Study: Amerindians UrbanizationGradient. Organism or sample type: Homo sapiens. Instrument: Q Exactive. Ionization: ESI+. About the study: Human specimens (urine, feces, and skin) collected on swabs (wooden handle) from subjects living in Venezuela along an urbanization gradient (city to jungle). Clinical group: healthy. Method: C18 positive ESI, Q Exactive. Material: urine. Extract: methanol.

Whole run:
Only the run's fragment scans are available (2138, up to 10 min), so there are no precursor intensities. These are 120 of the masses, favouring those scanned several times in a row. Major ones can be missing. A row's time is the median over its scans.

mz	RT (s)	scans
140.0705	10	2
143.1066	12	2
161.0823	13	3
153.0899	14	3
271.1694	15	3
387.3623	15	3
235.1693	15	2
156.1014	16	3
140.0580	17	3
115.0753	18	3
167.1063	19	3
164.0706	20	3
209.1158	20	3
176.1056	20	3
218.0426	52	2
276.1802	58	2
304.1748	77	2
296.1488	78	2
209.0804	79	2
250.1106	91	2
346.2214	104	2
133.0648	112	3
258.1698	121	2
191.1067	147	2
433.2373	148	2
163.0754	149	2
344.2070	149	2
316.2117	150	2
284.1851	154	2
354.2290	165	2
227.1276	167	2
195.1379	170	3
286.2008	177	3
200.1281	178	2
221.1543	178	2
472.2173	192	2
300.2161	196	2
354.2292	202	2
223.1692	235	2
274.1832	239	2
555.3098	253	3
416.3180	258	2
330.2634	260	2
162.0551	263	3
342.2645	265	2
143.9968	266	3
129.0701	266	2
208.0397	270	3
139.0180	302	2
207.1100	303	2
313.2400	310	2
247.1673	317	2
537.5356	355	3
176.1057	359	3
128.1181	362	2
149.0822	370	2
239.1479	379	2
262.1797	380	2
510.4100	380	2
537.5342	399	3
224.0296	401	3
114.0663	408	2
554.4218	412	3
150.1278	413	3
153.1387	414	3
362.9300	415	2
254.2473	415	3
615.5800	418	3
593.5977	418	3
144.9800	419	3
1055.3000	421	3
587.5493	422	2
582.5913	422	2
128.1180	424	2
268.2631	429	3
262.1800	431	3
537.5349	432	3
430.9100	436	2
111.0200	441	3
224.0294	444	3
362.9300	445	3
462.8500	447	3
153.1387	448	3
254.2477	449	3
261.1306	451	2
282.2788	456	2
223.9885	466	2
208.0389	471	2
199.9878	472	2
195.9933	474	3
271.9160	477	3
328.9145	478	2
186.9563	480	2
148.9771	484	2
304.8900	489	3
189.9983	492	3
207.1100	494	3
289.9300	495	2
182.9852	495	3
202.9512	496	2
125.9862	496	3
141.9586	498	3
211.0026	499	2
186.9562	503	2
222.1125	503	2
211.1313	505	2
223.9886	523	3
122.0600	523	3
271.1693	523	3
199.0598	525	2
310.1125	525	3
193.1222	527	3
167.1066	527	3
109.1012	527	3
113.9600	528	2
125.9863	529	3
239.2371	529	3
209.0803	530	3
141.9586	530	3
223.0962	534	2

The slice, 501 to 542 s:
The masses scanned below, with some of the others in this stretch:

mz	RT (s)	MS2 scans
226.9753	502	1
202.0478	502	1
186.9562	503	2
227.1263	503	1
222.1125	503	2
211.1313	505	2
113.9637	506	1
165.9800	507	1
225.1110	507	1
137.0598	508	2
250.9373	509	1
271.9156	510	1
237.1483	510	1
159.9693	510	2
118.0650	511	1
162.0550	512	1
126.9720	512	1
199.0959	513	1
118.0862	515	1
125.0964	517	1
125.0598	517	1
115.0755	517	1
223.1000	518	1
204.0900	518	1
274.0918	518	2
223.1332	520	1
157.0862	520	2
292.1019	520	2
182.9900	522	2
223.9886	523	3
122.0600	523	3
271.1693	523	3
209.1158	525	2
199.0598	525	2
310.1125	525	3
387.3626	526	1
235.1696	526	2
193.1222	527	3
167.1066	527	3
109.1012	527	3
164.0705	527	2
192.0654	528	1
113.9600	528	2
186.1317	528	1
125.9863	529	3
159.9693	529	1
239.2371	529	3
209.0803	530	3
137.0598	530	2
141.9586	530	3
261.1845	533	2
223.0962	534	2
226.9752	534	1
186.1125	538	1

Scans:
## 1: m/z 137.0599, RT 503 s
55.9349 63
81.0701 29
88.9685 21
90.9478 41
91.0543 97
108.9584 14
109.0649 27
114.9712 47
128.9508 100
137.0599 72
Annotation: Ion C8H9O2+, likely [M+H]+ of C8H8O2; structure open. Some main peaks are unassigned, so the spectrum may be mixed.

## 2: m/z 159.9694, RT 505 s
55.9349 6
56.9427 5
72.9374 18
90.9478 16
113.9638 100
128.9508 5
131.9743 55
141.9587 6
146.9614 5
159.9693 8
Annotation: Reads as inorganic or metal-containing ion.

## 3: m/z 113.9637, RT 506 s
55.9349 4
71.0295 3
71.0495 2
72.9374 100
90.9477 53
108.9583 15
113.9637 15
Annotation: Reads as iron adduct ion (FeC2H4NO+).

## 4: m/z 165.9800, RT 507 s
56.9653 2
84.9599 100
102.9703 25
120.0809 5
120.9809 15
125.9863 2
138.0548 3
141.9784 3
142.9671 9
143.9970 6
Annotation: Reads as inorganic or metal-containing ion.

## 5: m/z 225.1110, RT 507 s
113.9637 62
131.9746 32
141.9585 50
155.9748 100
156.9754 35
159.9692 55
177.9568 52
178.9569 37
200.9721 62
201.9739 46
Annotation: The ion is C12H17O4+. This scan alone may not settle the call. Some main peaks are unassigned, so the spectrum may be mixed.

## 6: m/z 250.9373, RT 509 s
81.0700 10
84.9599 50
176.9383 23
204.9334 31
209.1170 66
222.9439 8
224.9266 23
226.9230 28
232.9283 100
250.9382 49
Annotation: Reads as inorganic or metal-containing ion.

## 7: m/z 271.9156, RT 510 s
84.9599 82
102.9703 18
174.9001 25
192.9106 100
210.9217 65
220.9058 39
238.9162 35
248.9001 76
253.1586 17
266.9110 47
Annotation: Reads as inorganic or metal-containing ion.

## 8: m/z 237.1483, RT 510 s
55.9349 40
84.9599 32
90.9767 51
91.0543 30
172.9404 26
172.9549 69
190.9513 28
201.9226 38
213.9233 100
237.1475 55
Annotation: Best ion formula, uncertain: C14H21O3+. Some main peaks are unassigned, so the spectrum may be mixed.

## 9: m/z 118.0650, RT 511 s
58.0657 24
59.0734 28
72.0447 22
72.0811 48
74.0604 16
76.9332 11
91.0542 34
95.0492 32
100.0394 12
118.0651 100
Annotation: The ion is C8H8N+.

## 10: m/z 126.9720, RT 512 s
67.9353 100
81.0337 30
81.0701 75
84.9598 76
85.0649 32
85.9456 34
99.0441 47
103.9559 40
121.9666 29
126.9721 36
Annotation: Reads as chromium adduct ion (CrC2H5NO2+).

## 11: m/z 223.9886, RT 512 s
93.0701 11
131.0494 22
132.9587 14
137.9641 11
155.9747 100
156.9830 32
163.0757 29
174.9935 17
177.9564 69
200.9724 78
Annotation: Reads as inorganic or metal-containing ion.

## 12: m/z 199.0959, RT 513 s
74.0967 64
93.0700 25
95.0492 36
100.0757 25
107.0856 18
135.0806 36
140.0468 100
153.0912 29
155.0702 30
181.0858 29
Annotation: Ion C10H15O4+, likely [M+H]+ of C10H14O4; structure open.
Peaks:
181.0858 = C10H13O3+
155.0702 = C8H11O3+
153.0912 = C9H13O2+
140.0468 = C7H8O3+•
135.0806 = C9H11O+
107.0856 = C8H11+
95.0492 = C6H7O+
93.0700 = C7H9+

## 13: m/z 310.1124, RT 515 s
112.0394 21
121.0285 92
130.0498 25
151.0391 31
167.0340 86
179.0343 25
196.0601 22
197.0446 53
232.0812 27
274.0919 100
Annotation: Putatively N-acetylneuraminate (C11H19NO9, [M+H]+): C(O)(C(O)CO)C1OC(O)(C(=O)O)CC(O)C1NC(C)=O Ambiguous: Aceneuramic acid (CC(=O)NC(C(O)CC(=O)C(=O)O)C(O)C(O)C(O)CO) fits too.
Peaks:
274.0919 = C11H16NO7+
232.0812 = C9H14NO6+
197.0446 = C9H9O5+
196.0601 = C9H10NO4+
179.0343 = C9H7O4+
167.0340 = C8H7O4+
151.0391 = C8H7O3+
130.0498 = C5H8NO3+
121.0285 = C7H5O2+
112.0394 = C5H6NO2+

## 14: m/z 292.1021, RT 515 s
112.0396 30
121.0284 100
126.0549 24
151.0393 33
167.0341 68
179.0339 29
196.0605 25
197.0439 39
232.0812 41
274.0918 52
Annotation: Appears at about the same time as scan 13, and together they fit one molecule, C11H19NO9, as [M+H]+ there and [M+H-H2O]+ here. So this ion is probably C11H18NO8+.
Peaks:
274.0918 = C11H16NO7+
232.0812 = C9H14NO6+
197.0439 = C9H9O5+
196.0605 = C9H10NO4+
179.0339 = C9H7O4+
167.0341 = C8H7O4+
151.0393 = C8H7O3+
126.0549 = C6H8NO2+
121.0284 = C7H5O2+
112.0396 = C5H6NO2+

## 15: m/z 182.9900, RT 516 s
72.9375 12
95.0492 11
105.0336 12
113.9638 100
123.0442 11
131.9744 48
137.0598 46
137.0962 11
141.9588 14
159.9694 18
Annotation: Reads as inorganic or metal-containing ion. This scan alone may not settle the call.

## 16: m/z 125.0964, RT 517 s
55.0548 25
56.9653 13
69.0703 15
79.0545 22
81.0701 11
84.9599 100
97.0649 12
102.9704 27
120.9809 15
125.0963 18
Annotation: Ion C8H13O+, likely [M+H]+ of C8H12O; structure open. Some main peaks are unassigned, so the spectrum may be mixed.

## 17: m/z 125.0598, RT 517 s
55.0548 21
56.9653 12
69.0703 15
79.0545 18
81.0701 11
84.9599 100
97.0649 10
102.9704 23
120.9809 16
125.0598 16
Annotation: Ion C7H9O2+, likely [M+H]+ of C7H8O2; structure open. Some main peaks are unassigned, so the spectrum may be mixed.

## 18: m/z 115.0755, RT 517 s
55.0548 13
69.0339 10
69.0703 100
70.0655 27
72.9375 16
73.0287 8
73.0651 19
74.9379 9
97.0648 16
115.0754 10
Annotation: Precursor loses H2O to 97.0648, C2H2O to 73.0651, CH2O2 to 69.0703, C2H4O2 to 55.0548. Low-mass fragments fit 73.0651 C4H9O+, 73.0287 C3H5O2+, 70.0655 C4H8N+, 69.0703 C5H9+, 69.0339 C4H5O+, 55.0548 C4H7+. Possible markers: 70.0655 (proline immonium).

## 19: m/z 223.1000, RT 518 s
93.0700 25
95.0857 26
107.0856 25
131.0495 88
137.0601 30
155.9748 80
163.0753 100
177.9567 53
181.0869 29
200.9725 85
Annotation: Low-mass fragments fit 107.0856 C8H11+, 95.0857 C7H11+, 93.0700 C7H9+.

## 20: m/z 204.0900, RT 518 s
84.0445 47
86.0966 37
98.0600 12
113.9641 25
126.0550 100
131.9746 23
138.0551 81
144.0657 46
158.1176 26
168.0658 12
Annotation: Low-mass fragments fit 86.0966 C5H12N+, 84.0445 C4H6NO+. Possible markers: 86.0966 (leucine or isoleucine immonium), 84.0445 (glutamate or glutamine fragment).

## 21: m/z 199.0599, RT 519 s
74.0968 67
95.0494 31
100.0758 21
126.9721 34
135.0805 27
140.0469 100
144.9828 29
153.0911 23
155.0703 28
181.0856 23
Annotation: [M+H]+ of C9H10O5; a weak lead is Syringic acid, COc1cc(C(=O)O)cc(OC)c1O or something close to it. Class: Benzene and substituted derivatives.
Possible structures for C9H10O5 [M+H]+ (probability):
Syringic acid, COc1cc(C(=O)O)cc(OC)c1O: 0.21
3-Hydroxy-4,5-dimethoxybenzoic acid, COc1cc(C(=O)O)cc(O)c1OC: 0.11
something else: 0.68
Peaks:
155.0703 = C8H11O3+
140.0469 = C7H8O3+•
95.0494 = C6H7O+

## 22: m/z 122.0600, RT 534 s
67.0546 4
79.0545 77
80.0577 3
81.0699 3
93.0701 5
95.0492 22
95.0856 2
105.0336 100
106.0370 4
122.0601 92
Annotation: The ion is C7H8NO+. Class: Benzene and substituted derivatives.
Peaks:
122.0601 = precursor
105.0336 = C7H5O+
95.0492 = C6H7O+
79.0545 = C6H7+

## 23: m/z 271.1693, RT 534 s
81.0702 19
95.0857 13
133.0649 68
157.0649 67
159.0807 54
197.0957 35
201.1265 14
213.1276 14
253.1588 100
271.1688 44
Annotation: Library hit: Estrone; C18H22O2; [M+H]+; CC12CCC3c4ccc(O)cc4CCC3C1CCC2=O.
Peaks:
271.1688 = precursor
253.1588 = C18H21O+
213.1276 = C15H17O+
201.1265 = C14H17O+
197.0957 = C14H13O+
159.0807 = C11H11O+
157.0649 = C11H9O+
133.0649 = C9H9O+
95.0857 = C7H11+
81.0702 = C6H9+

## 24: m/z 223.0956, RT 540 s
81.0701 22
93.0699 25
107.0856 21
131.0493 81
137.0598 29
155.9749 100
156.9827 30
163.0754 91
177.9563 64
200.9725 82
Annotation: Ion C12H15O4+, likely [M+H]+ of C12H14O4; structure open.
Peaks:
163.0754 = C10H11O2+
137.0598 = C8H9O2+
131.0493 = C9H7O+
107.0856 = C8H11+
93.0699 = C7H9+
81.0701 = C6H9+

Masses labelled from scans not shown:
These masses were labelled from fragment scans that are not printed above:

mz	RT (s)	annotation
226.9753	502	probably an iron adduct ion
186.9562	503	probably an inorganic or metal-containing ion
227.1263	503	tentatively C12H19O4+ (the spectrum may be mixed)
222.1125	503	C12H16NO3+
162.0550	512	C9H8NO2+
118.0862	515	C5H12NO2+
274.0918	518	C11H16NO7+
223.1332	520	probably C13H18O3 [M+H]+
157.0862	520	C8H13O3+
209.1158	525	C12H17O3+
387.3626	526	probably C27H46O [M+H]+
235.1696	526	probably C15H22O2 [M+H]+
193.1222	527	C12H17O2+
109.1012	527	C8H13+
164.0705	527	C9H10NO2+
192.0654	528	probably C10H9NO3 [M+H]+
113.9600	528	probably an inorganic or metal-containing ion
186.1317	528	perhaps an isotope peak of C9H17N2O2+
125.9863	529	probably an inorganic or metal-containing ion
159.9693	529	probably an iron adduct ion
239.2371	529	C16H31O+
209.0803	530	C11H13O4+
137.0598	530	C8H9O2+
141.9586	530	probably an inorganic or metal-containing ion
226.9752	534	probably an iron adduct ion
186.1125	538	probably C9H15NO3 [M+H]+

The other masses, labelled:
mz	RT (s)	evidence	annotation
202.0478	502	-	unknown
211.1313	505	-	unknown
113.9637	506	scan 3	probably an iron adduct ion
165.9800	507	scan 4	probably an inorganic or metal-containing ion
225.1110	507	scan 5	probably C12H17O4+ (the spectrum may be mixed)
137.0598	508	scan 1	probably C8H8O2 [M+H]+ (the spectrum may be mixed)
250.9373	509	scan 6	probably an inorganic or metal-containing ion
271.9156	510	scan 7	probably an inorganic or metal-containing ion
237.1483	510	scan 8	tentatively C14H21O3+ (the spectrum may be mixed)
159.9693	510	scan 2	probably an inorganic or metal-containing ion
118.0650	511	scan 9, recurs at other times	probably C8H8N+ (perhaps background, or a peak's tail)
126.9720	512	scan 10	probably a chromium adduct ion
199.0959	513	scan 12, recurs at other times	probably C10H14O4 [M+H]+ (perhaps background, or a peak's tail)
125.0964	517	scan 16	probably C8H12O [M+H]+ (the spectrum may be mixed)
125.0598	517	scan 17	probably C7H8O2 [M+H]+ (the spectrum may be mixed)
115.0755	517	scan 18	unknown
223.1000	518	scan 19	unknown
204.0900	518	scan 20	unknown
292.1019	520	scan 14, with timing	probably [M+H-H2O]+ of the molecule that gives 310.1125 (putatively N-acetylneuraminate or an isomer)
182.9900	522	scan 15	probably an inorganic or metal-containing ion
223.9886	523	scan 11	probably an inorganic or metal-containing ion
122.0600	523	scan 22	C7H8NO+
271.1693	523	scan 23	putatively Estrone, C18H22O2 [M+H]+
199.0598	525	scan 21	tentatively Syringic acid or an isomer, C9H10O5 [M+H]+
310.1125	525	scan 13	putatively N-acetylneuraminate or an isomer, C11H19NO9 [M+H]+
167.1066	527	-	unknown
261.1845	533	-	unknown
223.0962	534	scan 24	probably C12H14O4 [M+H]+

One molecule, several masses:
- At 525 s, 2 masses probably come from one molecule, putatively N-acetylneuraminate or an isomer (C11H19NO9): 310.1125 [M+H]+ and 292.1019 [M+H-H2O]+.